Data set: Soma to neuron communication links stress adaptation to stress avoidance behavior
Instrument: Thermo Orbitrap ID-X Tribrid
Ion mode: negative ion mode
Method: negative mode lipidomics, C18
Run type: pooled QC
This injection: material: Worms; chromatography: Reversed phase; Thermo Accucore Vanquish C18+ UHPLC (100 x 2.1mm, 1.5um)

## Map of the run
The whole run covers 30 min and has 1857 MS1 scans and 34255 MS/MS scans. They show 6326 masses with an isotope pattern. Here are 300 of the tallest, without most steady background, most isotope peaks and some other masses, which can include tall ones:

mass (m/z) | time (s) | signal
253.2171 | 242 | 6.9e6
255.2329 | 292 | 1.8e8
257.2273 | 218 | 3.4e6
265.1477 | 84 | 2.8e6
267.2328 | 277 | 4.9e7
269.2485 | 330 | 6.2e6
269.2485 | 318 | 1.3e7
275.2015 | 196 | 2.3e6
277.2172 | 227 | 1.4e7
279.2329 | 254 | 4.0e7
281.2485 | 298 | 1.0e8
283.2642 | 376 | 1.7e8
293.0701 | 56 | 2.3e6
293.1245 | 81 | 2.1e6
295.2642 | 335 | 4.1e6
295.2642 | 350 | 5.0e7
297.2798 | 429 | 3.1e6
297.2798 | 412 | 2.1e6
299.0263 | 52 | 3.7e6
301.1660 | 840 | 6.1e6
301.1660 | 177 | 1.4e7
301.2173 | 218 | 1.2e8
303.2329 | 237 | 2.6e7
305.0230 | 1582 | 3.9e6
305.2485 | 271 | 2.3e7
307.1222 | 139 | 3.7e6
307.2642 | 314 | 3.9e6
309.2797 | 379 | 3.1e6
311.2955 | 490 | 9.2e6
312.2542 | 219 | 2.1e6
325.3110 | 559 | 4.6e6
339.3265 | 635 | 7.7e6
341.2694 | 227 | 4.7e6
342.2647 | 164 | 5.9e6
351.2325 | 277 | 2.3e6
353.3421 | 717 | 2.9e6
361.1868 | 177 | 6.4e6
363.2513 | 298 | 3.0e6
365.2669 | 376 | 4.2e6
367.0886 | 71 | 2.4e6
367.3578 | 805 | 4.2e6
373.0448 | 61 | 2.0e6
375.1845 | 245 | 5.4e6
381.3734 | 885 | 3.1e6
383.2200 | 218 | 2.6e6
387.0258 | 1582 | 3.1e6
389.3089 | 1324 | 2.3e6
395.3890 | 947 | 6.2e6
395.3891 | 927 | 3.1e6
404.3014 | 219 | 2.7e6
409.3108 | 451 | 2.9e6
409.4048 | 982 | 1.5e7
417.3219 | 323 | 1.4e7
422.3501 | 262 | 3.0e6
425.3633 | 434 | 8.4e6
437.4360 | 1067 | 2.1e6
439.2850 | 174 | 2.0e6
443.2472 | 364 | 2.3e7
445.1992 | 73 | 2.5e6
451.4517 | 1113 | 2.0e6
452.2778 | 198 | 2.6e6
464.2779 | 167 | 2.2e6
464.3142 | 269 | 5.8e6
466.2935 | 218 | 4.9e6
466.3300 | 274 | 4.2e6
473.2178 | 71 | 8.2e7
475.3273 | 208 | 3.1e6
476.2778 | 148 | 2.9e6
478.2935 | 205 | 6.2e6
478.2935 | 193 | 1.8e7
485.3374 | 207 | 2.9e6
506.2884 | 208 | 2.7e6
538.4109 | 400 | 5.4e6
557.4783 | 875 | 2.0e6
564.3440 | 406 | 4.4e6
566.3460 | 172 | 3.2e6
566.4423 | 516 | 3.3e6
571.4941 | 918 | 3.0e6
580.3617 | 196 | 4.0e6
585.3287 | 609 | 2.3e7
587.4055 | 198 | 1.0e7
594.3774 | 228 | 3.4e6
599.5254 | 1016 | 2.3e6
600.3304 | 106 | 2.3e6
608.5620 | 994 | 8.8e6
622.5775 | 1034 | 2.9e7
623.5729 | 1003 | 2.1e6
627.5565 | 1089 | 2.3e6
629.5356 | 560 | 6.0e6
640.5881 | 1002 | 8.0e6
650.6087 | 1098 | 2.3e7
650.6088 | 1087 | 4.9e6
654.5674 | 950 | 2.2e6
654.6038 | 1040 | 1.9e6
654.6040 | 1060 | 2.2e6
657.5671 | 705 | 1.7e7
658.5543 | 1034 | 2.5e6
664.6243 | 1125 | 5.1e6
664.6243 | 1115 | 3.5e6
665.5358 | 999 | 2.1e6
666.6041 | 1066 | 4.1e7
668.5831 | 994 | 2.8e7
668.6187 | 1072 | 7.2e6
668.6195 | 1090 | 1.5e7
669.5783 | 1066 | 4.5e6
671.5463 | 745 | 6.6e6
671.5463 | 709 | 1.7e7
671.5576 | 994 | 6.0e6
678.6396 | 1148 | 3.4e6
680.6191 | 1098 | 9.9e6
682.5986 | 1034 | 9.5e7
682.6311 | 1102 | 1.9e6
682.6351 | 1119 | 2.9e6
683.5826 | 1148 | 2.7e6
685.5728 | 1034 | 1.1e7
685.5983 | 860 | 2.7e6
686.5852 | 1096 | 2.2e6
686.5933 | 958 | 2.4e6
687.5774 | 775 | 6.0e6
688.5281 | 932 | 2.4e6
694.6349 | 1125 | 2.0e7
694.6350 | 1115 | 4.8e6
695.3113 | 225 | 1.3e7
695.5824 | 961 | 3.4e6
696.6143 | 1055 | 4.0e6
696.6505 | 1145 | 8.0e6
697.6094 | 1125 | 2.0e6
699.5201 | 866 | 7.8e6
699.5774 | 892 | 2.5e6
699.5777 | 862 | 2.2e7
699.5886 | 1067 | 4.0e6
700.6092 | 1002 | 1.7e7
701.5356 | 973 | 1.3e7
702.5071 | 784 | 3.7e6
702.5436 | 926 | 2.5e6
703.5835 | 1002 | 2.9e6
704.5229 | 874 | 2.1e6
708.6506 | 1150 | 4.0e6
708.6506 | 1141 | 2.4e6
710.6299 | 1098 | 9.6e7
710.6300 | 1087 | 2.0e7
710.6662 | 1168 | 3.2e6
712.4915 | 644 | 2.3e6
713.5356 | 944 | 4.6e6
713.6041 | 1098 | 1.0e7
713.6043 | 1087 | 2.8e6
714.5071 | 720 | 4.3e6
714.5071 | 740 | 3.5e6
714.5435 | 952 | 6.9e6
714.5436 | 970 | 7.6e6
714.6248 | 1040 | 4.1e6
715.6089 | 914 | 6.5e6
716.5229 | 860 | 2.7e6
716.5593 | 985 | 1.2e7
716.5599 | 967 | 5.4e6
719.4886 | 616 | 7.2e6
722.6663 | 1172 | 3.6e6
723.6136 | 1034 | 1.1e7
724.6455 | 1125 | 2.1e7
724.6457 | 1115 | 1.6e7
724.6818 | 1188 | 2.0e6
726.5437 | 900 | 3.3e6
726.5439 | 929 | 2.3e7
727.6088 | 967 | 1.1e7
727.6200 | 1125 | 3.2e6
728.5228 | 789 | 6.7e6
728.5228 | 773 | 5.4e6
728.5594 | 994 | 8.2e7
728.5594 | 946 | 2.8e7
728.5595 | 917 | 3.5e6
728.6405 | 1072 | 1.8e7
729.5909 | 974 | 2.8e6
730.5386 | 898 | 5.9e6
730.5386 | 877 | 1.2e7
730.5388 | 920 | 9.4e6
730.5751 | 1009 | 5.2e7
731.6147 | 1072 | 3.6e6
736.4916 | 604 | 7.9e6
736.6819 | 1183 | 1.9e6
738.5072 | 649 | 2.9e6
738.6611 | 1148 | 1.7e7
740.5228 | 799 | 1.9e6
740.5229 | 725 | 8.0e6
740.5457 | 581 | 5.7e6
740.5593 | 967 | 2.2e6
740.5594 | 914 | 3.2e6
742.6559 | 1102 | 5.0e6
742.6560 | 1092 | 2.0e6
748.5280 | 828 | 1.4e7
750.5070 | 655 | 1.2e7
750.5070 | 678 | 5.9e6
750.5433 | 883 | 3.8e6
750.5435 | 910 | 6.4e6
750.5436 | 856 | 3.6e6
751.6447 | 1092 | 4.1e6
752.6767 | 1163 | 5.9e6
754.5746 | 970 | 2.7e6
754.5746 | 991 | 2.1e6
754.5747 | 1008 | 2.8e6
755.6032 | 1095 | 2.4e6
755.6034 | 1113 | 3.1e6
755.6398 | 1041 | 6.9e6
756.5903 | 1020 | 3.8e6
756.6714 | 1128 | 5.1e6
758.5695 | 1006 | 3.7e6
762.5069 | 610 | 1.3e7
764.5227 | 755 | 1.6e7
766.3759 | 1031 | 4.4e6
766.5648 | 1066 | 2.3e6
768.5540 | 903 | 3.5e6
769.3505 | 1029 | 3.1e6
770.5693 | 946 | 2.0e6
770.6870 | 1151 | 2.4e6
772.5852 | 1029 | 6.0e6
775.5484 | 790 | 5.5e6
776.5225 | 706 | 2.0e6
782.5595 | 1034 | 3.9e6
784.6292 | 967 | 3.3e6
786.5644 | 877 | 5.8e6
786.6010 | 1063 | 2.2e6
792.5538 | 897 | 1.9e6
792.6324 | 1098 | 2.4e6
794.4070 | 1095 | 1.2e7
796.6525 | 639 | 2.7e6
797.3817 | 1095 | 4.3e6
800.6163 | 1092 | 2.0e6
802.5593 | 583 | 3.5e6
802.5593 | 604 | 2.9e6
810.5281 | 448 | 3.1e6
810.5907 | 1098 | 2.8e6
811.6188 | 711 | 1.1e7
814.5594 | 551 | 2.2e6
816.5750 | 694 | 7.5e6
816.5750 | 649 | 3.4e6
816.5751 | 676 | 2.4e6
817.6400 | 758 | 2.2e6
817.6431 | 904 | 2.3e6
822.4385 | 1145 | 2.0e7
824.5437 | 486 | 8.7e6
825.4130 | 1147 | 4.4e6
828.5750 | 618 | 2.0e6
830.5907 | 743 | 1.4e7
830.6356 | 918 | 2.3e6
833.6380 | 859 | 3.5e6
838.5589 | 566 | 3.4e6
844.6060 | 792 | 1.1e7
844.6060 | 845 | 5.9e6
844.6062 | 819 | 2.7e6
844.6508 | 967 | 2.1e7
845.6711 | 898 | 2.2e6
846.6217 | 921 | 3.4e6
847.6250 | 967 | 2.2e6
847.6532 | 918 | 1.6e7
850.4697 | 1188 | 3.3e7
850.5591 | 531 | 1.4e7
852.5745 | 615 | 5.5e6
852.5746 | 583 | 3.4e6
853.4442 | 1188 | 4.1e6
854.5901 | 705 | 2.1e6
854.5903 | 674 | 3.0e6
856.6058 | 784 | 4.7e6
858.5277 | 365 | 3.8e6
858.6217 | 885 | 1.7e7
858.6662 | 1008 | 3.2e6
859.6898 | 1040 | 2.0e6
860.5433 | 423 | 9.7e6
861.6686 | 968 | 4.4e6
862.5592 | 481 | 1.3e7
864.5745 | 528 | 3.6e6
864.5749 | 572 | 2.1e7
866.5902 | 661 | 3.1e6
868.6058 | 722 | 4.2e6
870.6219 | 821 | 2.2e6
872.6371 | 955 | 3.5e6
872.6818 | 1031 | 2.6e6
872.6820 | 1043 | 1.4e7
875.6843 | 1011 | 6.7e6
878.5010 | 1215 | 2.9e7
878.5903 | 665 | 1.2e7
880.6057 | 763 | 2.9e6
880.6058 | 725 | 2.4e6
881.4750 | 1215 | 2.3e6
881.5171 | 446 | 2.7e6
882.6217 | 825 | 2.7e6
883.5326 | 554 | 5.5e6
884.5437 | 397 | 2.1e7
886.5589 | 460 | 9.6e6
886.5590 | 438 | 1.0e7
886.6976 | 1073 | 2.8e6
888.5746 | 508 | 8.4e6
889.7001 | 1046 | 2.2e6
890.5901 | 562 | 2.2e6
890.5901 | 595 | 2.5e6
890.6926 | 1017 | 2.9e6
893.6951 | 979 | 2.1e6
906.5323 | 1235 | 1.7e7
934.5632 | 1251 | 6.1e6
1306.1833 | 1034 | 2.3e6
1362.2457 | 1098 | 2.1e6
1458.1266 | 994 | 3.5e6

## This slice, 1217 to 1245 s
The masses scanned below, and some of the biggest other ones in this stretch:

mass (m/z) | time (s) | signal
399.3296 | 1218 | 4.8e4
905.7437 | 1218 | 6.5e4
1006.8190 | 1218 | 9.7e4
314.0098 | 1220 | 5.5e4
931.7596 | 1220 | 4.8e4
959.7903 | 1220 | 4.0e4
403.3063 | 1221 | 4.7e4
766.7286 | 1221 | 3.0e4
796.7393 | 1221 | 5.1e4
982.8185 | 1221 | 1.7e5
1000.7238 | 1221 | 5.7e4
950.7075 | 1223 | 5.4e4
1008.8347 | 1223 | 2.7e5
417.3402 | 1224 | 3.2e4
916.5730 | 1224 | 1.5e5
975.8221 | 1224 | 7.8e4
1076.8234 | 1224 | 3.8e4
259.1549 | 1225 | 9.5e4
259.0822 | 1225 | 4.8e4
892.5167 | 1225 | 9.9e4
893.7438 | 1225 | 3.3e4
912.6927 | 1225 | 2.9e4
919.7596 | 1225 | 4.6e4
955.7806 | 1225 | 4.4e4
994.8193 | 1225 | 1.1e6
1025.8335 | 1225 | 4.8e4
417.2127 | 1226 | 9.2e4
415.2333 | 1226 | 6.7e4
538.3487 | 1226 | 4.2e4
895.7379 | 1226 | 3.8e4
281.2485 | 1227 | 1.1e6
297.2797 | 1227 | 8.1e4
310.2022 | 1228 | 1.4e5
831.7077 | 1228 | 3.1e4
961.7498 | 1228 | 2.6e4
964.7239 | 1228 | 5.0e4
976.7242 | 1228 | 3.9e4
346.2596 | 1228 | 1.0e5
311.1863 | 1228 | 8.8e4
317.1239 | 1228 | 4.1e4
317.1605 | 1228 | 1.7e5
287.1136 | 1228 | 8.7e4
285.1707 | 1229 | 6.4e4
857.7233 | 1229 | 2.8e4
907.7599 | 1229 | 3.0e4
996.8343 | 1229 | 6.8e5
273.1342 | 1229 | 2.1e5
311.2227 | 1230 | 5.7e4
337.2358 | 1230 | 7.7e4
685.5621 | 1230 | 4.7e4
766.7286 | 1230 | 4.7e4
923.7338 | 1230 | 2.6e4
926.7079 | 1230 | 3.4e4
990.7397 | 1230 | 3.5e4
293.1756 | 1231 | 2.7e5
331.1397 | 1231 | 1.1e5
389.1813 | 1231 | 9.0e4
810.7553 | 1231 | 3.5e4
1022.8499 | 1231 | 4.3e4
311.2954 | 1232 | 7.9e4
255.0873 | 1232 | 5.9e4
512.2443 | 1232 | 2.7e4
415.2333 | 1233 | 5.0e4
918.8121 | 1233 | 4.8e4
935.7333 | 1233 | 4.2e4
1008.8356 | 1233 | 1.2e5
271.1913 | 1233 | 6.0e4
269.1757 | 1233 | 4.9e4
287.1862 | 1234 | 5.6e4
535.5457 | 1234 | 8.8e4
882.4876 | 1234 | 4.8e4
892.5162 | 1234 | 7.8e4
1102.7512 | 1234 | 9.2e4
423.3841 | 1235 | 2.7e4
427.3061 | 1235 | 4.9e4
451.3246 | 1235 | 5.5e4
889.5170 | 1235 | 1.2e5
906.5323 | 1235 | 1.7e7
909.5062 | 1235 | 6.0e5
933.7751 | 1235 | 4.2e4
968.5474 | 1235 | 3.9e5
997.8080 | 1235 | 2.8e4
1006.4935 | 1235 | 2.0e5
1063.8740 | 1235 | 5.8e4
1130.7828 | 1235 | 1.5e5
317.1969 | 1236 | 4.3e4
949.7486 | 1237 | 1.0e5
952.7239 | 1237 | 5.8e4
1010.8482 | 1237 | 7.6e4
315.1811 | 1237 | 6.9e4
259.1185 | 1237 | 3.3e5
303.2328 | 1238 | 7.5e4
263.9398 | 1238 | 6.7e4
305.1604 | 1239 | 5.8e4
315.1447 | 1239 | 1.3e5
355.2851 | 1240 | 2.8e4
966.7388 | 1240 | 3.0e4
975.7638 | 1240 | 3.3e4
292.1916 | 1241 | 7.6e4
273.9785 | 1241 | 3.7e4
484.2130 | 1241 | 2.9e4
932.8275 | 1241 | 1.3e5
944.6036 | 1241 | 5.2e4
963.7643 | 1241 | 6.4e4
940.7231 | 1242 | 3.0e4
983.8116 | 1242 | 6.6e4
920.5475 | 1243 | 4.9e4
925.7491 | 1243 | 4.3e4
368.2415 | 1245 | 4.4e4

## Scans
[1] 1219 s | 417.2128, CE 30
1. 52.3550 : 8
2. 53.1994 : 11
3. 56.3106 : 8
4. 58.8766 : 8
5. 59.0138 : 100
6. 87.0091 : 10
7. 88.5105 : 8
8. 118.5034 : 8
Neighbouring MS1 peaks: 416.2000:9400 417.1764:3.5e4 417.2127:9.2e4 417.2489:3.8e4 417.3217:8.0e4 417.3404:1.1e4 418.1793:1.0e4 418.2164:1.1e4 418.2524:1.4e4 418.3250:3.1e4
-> Ion formula C20H33O9-; adduct and structure open. The spectrum may be mixed.
Peak assignments:
- 59.0138: C2H3O2-
- 87.0091: C3H3O3-

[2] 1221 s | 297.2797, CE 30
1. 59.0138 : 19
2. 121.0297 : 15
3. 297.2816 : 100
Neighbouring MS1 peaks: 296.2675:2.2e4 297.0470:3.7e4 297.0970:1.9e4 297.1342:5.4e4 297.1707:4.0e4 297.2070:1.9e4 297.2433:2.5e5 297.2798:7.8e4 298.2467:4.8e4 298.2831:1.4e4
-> Ion formula C19H37O2-; adduct and structure open.
Peak assignments:
- 59.0138: C2H3O2-
- 297.2816: precursor

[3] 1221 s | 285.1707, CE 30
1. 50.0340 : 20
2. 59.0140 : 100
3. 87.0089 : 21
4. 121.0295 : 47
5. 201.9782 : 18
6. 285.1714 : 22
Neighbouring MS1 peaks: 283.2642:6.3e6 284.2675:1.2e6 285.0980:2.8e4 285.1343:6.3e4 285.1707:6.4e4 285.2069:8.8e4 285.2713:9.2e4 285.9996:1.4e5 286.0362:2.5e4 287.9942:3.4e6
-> Best ion formula, uncertain: C15H25O5-. The spectrum may be mixed.
Peak assignments:
- 59.0140: C2H3O2-
- 87.0089: C3H3O3- (C12H22O2 lost)
- 121.0295: C7H5O2-
- 285.1714: precursor

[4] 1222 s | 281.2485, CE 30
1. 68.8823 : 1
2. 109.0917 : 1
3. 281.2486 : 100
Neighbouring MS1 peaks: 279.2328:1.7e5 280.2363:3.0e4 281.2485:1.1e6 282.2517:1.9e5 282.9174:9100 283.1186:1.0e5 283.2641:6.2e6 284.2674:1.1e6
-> Best ion formula, uncertain: C18H33O2-. A better scan would help confirm this.

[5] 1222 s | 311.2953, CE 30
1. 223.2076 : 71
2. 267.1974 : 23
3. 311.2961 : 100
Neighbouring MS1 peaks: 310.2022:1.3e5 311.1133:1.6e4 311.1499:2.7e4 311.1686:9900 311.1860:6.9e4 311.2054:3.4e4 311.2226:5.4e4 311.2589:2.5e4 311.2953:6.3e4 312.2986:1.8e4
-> Ion formula C20H39O2-; adduct and structure open.
Peak assignments:
- 223.2076: C15H27O- (C5H12O lost)
- 311.2961: precursor

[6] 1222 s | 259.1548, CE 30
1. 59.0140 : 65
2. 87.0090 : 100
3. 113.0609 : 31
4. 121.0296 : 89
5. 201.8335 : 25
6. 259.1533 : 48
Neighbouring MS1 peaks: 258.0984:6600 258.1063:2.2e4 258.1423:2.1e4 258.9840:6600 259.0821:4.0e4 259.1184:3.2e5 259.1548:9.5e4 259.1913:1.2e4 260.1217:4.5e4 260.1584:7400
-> Ion formula C13H23O5-; adduct and structure open.
Peak assignments:
- 59.0140: C2H3O2-
- 87.0090: C3H3O3- (C10H20O2 lost)
- 113.0609: C6H9O2- (C7H14O3 lost)
- 121.0296: C7H5O2-
- 259.1533: precursor

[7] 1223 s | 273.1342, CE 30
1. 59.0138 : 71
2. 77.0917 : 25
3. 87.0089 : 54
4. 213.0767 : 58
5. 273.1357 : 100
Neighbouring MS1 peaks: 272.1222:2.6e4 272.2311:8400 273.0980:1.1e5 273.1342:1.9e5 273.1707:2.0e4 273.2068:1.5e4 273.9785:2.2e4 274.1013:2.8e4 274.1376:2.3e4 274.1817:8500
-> Ion formula C13H21O6-; adduct and structure open.
Peak assignments:
- 59.0138: C2H3O2-
- 87.0089: C3H3O3- (C10H18O3 lost)
- 213.0767: C10H13O5- (C3H8O lost)
- 273.1357: precursor

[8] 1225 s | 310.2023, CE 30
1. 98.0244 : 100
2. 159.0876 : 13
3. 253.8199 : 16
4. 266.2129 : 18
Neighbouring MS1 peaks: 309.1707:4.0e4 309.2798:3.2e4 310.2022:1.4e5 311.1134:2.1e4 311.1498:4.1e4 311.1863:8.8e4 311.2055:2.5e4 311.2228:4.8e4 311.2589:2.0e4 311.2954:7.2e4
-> Ion formula C17H28NO4-; adduct and structure open.
Peak assignments:
- 98.0244: C4H4NO2-
- 266.2129: C16H28NO2- (CO2 lost)

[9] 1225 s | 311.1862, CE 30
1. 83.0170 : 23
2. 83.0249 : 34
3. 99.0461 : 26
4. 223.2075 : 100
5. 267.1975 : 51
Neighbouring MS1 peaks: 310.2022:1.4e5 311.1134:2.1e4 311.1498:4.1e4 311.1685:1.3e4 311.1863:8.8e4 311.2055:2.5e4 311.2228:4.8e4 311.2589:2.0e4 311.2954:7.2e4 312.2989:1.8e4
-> Ion formula C17H27O5-; adduct and structure open.
Peak assignments:
- 99.0461: C5H7O2-
- 223.2075: C15H27O- (C2O4 lost)

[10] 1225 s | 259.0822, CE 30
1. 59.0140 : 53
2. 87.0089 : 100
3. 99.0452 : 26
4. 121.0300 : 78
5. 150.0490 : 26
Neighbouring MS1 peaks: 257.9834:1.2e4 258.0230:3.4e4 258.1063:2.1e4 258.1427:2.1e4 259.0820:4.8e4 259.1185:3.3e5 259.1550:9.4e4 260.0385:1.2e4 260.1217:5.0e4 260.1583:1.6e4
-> Ion formula C11H15O7-; adduct and structure open.
Peak assignments:
- 59.0140: C2H3O2-
- 87.0089: C3H3O3- (C8H12O4 lost)
- 99.0452: C5H7O2- (C6H8O5 lost)
- 121.0300: C7H5O2- (C4H10O5 lost)

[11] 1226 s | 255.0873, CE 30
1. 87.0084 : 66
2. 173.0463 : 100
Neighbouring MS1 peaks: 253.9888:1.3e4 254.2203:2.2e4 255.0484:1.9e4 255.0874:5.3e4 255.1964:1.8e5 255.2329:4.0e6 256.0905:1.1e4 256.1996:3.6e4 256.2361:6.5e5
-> Ion formula C12H15O6-; adduct and structure open.
Peak assignments:
- 87.0084: C3H3O3- (C9H12O3 lost)
- 173.0463: C7H9O5- (C5H6O lost)

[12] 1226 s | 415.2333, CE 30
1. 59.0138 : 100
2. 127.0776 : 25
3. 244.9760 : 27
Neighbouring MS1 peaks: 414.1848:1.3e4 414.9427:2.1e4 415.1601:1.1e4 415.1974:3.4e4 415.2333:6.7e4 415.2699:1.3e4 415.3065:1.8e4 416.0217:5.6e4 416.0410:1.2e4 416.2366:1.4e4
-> Ion formula C21H35O8-; adduct and structure open.
Peak assignments:
- 59.0138: C2H3O2-

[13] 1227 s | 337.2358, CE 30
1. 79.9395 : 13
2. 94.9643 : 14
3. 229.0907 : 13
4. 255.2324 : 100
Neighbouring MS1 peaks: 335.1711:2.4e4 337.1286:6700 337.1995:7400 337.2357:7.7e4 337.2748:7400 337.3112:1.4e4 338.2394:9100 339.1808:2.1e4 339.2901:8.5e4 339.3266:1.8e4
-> Ion formula C18H34NaO4-; adduct and structure open. This ion alone may not settle the call.
Peak assignments:
- 255.2324: C16H31O2- (C2H3NaO2 lost)

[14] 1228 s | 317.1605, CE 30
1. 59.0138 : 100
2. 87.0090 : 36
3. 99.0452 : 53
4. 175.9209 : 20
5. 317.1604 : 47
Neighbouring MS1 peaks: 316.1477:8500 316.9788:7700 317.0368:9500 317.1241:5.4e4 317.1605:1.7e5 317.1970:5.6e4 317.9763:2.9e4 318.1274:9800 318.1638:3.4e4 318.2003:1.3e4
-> Ion formula C15H25O7-; adduct and structure open.
Peak assignments:
- 59.0138: C2H3O2-
- 87.0090: C3H3O3-
- 99.0452: C5H7O2-
- 317.1604: precursor

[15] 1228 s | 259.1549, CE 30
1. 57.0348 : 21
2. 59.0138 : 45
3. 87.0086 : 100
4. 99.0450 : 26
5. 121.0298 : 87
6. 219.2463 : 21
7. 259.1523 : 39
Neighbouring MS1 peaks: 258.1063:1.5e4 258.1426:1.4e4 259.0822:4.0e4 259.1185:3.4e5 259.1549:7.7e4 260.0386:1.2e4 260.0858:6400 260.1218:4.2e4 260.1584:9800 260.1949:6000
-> Ion formula C13H23O5-; adduct and structure open.
Peak assignments:
- 57.0348: C3H5O-
- 59.0138: C2H3O2-
- 87.0086: C3H3O3- (C10H20O2 lost)
- 99.0450: C5H7O2- (C8H16O3 lost)
- 121.0298: C7H5O2-
- 259.1523: precursor

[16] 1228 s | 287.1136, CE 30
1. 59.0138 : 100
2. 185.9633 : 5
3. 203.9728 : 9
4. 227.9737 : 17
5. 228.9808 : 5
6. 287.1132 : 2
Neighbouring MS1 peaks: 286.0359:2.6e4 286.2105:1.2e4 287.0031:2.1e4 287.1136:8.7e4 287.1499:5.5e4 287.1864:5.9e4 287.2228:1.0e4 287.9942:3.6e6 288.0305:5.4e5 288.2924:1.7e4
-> Ion formula C13H19O7-; adduct and structure open. May be an in-source fragment.
Peak assignments:
- 59.0138: C2H3O2-
- 287.1132: precursor

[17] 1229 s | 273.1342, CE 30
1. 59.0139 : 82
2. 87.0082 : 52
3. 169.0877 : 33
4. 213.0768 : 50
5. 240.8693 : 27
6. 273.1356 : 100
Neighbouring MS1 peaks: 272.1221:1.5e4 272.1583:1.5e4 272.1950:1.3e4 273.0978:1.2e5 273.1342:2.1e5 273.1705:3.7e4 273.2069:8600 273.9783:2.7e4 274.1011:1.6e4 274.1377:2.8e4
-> Ion formula C13H21O6-; adduct and structure open.
Peak assignments:
- 59.0139: C2H3O2-
- 87.0082: C3H3O3- (C10H18O3 lost)
- 169.0877: C9H13O3- (C4H8O3 lost)
- 213.0768: C10H13O5- (C3H8O lost)
- 273.1356: precursor

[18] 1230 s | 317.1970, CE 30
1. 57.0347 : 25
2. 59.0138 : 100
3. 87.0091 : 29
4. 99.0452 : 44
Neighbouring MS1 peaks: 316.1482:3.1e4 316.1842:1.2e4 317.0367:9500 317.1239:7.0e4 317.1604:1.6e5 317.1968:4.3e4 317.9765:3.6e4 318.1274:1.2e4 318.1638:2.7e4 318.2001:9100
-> Ion formula C16H29O6-; adduct and structure open.
Peak assignments:
- 57.0347: C3H5O-
- 59.0138: C2H3O2-
- 87.0091: C3H3O3-
- 99.0452: C5H7O2-

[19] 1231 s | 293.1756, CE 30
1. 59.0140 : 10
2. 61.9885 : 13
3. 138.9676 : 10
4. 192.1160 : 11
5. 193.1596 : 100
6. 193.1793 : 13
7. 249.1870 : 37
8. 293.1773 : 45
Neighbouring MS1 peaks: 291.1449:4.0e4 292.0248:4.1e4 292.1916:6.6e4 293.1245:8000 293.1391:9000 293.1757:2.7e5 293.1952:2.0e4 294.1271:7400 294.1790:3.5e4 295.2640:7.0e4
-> Ion formula C17H25O4-; adduct and structure open.
Peak assignments:
- 59.0140: C2H3O2-
- 192.1160: C12H16O2-•
- 193.1596: C13H21O- (C4H4O3 lost)
- 293.1773: precursor

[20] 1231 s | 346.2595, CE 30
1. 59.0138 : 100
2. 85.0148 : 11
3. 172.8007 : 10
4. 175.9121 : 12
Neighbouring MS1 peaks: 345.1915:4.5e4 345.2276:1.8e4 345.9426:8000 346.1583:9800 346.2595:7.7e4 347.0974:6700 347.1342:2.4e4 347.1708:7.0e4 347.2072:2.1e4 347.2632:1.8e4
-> Ion formula C18H36NO5-; adduct and structure open.
Peak assignments:
- 59.0138: C2H3O2-

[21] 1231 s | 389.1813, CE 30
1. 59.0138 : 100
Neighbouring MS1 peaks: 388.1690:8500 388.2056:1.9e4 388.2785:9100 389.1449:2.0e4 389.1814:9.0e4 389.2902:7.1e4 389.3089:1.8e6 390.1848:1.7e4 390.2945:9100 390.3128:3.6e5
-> Ion formula C18H29O9-; adduct and structure open.
Peak assignments:
- 59.0138: C2H3O2-

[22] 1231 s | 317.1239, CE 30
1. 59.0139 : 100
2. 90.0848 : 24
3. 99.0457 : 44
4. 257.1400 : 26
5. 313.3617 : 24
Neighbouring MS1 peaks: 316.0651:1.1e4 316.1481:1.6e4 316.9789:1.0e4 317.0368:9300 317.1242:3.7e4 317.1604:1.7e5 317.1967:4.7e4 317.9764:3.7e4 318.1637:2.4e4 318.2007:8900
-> Ion formula C14H21O8-; adduct and structure open.
Peak assignments:
- 59.0139: C2H3O2-
- 99.0457: C5H7O2-

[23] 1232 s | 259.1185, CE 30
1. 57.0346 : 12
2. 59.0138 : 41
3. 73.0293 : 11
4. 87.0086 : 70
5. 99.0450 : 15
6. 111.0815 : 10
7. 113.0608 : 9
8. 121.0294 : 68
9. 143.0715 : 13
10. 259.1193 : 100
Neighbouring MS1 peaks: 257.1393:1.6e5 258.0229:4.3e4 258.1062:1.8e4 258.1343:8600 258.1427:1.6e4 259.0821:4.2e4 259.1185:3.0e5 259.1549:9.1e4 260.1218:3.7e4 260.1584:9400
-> Ion formula C12H19O6-; adduct and structure open.
Peak assignments:
- 57.0346: C3H5O-
- 59.0138: C2H3O2-
- 73.0293: C3H5O2- (C9H14O4 lost)
- 87.0086: C3H3O3- (C9H16O3 lost)
- 99.0450: C5H7O2- (C7H12O4 lost)
- 111.0815: C7H11O- (C5H8O5 lost)
- 113.0608: C6H9O2- (C6H10O4 lost)
- 121.0294: C7H5O2-
- 143.0715: C7H11O3- (C5H8O3 lost)
- 259.1193: precursor

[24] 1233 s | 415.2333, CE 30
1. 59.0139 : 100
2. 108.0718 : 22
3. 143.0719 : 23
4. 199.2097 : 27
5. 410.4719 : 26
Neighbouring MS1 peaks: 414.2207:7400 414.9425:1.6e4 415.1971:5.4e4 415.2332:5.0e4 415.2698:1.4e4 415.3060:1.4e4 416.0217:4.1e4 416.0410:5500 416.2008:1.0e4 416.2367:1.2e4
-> Ion formula C21H35O8-; adduct and structure open.
Peak assignments:
- 59.0139: C2H3O2-
- 143.0719: C7H11O3-

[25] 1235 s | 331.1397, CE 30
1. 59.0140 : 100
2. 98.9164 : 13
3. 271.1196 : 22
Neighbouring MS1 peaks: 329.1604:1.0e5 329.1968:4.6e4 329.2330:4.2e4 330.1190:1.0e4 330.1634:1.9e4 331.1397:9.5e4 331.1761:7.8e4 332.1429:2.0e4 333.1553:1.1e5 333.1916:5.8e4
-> Ion formula C15H23O8-; adduct and structure open.
Peak assignments:
- 59.0140: C2H3O2-
- 271.1196: C13H19O6- (C2H4O2 lost)

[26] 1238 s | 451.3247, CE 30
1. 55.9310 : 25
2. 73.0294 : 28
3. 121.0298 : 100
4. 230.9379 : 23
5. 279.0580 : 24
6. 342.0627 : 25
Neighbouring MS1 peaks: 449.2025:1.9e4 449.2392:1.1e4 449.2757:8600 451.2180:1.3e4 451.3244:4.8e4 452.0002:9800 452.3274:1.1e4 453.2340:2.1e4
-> Tentative formulas, best first: C27H47O3S- 0.20.

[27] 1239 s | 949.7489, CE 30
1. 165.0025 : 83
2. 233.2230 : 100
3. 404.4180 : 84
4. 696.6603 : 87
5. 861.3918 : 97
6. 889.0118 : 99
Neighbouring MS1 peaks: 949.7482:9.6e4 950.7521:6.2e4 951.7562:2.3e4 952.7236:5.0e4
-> Best ion formula, uncertain: C60H101O8-. Much of the strong signal is not assigned to this ion.

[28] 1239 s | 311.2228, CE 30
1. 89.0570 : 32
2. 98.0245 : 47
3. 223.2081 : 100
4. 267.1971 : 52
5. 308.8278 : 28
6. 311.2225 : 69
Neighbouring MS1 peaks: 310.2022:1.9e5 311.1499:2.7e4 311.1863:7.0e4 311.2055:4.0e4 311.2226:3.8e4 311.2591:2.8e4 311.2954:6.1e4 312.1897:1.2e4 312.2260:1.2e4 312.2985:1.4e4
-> Ion formula C18H31O4-; adduct and structure open. A better scan would help confirm this. The spectrum may be mixed.

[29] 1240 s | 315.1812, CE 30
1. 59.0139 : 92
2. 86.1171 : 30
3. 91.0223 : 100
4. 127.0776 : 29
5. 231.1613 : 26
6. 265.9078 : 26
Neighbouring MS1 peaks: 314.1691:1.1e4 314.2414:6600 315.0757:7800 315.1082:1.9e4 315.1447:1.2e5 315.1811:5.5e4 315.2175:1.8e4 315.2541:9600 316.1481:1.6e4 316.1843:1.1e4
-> Best ion formula, uncertain: C16H27O6-. A better scan would help confirm this. The spectrum may be mixed.

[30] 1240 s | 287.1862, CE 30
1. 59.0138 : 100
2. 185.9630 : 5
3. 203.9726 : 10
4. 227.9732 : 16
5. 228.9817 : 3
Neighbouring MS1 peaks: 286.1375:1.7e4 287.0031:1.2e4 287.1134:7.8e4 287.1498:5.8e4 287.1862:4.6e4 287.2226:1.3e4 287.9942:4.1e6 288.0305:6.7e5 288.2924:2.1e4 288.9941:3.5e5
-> Best ion formula, uncertain: C15H27O5-. This ion alone may not settle the call. The spectrum may be mixed.
Peak assignments:
- 59.0138: C2H3O2-

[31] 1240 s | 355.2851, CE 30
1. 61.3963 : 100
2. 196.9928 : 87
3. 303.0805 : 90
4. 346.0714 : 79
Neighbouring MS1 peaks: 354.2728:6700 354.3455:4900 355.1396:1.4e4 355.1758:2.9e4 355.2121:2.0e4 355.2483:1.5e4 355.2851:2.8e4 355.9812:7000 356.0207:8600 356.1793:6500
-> Best ion formula, uncertain: C21H39O4-. Much of the strong signal is not assigned to this ion. The spectrum may be mixed.

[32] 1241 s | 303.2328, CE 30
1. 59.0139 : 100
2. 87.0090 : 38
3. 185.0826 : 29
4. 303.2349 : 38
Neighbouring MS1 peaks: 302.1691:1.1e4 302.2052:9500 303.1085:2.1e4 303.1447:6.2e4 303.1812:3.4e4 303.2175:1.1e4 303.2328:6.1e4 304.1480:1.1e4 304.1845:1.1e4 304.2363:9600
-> Best ion formula, uncertain: C20H31O2-. A better scan would help confirm this. The spectrum may be mixed.
Peak assignments:
- 59.0139: C2H3O2-
- 303.2349: precursor

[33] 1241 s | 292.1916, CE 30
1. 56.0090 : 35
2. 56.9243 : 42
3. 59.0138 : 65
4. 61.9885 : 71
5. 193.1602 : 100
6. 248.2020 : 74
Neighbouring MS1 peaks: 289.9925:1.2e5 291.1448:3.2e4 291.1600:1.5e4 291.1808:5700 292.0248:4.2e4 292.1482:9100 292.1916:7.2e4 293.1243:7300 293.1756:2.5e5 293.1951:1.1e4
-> Ion formula C17H26NO3-; adduct and structure open. A better scan would help confirm this.
Peak assignments:
- 59.0138: C2H3O2-
- 193.1602: C13H21O- (C4H5NO2 lost)
- 248.2020: C16H26NO- (CO2 lost)

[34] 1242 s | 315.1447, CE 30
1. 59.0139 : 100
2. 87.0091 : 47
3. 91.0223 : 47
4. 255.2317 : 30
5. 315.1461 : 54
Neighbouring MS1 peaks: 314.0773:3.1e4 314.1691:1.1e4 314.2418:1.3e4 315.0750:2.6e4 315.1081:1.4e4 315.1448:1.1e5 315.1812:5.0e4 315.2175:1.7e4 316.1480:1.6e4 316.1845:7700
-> Ion formula C15H23O7-; adduct and structure open. A better scan would help confirm this. The spectrum may be mixed.
Peak assignments:
- 59.0139: C2H3O2-
- 87.0091: C3H3O3-
- 315.1461: precursor

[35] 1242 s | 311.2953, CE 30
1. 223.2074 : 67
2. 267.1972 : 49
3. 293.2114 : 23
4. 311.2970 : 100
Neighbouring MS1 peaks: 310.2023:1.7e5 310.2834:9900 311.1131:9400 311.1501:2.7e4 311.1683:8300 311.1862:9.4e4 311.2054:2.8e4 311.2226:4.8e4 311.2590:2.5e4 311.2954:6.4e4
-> Ion formula C20H39O2-; adduct and structure open. The spectrum may be mixed.

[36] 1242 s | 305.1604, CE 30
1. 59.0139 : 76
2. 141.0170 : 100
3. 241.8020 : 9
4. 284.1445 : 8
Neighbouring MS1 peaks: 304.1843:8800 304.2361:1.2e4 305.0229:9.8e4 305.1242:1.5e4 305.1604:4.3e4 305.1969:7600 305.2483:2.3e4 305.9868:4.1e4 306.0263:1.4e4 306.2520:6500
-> Best ion formula, uncertain: C14H25O7-. A better scan would help confirm this. Much of the strong signal is not assigned to this ion. The spectrum may be mixed.

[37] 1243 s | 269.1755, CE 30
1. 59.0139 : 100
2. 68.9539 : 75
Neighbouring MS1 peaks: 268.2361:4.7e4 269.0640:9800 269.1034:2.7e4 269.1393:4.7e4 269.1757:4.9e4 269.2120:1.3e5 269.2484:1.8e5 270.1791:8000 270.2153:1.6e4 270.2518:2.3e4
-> Best ion formula, uncertain: C15H25O4-. A better scan would help confirm this. The spectrum may be mixed.
Peak assignments:
- 59.0139: C2H3O2-

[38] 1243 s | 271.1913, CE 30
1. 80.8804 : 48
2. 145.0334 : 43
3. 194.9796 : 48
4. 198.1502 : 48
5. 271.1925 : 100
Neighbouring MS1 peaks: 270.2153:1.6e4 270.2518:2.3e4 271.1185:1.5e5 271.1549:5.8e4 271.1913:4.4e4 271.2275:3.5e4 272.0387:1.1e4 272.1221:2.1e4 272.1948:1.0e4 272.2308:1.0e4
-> Ion formula C15H27O4-; adduct and structure open. A better scan would help confirm this. The spectrum may be mixed.

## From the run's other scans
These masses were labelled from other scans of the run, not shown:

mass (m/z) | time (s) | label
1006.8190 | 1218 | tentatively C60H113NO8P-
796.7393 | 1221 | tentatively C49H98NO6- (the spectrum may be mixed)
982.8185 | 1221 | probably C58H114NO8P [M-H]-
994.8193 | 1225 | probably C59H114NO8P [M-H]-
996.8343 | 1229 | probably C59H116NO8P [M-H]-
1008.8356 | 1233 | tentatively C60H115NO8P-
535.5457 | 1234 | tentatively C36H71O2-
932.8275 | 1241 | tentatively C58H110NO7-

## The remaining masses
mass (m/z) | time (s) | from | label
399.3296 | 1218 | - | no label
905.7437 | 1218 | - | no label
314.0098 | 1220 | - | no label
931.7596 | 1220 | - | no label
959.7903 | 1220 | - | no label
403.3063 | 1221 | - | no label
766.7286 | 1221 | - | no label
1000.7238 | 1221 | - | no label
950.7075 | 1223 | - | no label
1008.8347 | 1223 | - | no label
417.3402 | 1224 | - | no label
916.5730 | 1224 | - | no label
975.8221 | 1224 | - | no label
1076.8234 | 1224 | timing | probably [M-H+CH3COONa]- of the molecule that gives 994.8193 (C59H114NO8P)
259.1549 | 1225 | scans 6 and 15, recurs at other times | C13H23O5- (perhaps background, or a peak's tail)
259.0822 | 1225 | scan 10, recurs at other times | C11H15O7- (perhaps background, or a peak's tail)
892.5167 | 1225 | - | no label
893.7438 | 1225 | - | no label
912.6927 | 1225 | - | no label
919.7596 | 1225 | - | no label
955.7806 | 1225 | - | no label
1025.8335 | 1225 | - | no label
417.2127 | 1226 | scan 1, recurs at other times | C20H33O9- (the spectrum may be mixed) (perhaps background, or a peak's tail)
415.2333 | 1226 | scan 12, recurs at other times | C21H35O8- (perhaps background, or a peak's tail)
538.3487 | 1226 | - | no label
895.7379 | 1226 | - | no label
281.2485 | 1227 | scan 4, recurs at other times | tentatively C18H33O2- (perhaps background, or a peak's tail)
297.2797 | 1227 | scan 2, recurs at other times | C19H37O2- (perhaps background, or a peak's tail)
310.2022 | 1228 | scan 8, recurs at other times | C17H28NO4- (perhaps background, or a peak's tail)
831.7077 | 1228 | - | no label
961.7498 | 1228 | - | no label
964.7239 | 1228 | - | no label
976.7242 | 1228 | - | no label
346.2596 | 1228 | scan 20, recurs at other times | C18H36NO5- (perhaps background, or a peak's tail)
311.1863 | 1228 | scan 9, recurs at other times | C17H27O5- (perhaps background, or a peak's tail)
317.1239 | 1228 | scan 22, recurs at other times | C14H21O8- (perhaps background, or a peak's tail)
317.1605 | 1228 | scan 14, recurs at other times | C15H25O7- (perhaps background, or a peak's tail)
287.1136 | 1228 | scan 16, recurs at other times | probably C13H19O7- (perhaps background, or a peak's tail)
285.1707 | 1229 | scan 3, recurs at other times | tentatively C15H25O5- (the spectrum may be mixed) (perhaps background, or a peak's tail)
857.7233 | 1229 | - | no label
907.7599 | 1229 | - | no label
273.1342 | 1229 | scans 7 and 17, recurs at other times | C13H21O6- (perhaps background, or a peak's tail)
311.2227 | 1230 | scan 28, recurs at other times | probably C18H31O4- (the spectrum may be mixed) (perhaps background, or a peak's tail)
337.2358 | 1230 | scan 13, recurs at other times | probably C18H34NaO4- (perhaps background, or a peak's tail)
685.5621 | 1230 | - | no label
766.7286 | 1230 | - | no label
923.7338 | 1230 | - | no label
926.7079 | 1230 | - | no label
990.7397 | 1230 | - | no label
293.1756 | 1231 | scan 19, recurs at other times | C17H25O4- (perhaps background, or a peak's tail)
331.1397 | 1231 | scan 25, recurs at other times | C15H23O8- (perhaps background, or a peak's tail)
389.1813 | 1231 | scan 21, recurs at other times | C18H29O9- (perhaps background, or a peak's tail)
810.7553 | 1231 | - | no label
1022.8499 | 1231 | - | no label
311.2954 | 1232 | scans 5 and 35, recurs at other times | C20H39O2- (perhaps background, or a peak's tail)
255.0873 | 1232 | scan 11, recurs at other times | C12H15O6- (perhaps background, or a peak's tail)
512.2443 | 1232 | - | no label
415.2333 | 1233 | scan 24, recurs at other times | C21H35O8- (perhaps background, or a peak's tail)
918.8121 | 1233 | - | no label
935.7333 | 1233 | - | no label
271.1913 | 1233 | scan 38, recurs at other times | probably C15H27O4- (the spectrum may be mixed) (perhaps background, or a peak's tail)
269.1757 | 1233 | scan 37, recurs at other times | tentatively C15H25O4- (the spectrum may be mixed) (perhaps background, or a peak's tail)
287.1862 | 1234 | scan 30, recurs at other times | tentatively C15H27O5- (the spectrum may be mixed) (perhaps background, or a peak's tail)
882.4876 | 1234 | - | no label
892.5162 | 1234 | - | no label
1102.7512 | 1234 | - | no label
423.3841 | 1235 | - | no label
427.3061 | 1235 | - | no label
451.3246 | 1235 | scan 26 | no label
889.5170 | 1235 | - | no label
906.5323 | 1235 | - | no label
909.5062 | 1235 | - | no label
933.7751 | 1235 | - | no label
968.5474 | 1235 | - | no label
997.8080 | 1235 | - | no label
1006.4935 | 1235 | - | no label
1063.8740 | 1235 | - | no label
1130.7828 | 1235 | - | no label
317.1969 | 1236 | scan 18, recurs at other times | C16H29O6- (perhaps background, or a peak's tail)
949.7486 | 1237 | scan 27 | tentatively C60H101O8- (the spectrum may be mixed)
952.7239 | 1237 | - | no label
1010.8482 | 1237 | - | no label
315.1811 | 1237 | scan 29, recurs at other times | tentatively C16H27O6- (the spectrum may be mixed) (perhaps background, or a peak's tail)
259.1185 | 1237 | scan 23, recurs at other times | C12H19O6- (perhaps background, or a peak's tail)
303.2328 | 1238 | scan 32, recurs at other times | tentatively C20H31O2- (the spectrum may be mixed) (perhaps background, or a peak's tail)
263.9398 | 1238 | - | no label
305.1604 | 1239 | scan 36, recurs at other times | tentatively C14H25O7- (the spectrum may be mixed) (perhaps background, or a peak's tail)
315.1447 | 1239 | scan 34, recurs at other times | probably C15H23O7- (the spectrum may be mixed) (perhaps background, or a peak's tail)
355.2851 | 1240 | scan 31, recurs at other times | tentatively C21H39O4- (the spectrum may be mixed) (perhaps background, or a peak's tail)
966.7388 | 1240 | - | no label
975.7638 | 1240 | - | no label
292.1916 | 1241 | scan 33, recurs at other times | probably C17H26NO3- (perhaps background, or a peak's tail)
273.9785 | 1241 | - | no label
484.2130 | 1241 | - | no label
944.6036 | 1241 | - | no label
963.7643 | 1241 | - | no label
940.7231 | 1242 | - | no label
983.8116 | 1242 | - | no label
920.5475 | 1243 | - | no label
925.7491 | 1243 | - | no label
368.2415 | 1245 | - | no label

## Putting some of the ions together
- At 1225 s, 2 masses probably come from one molecule, C59H114NO8P: 994.8193 [M-H]- and 1076.8234 [M-H+CH3COONa]-.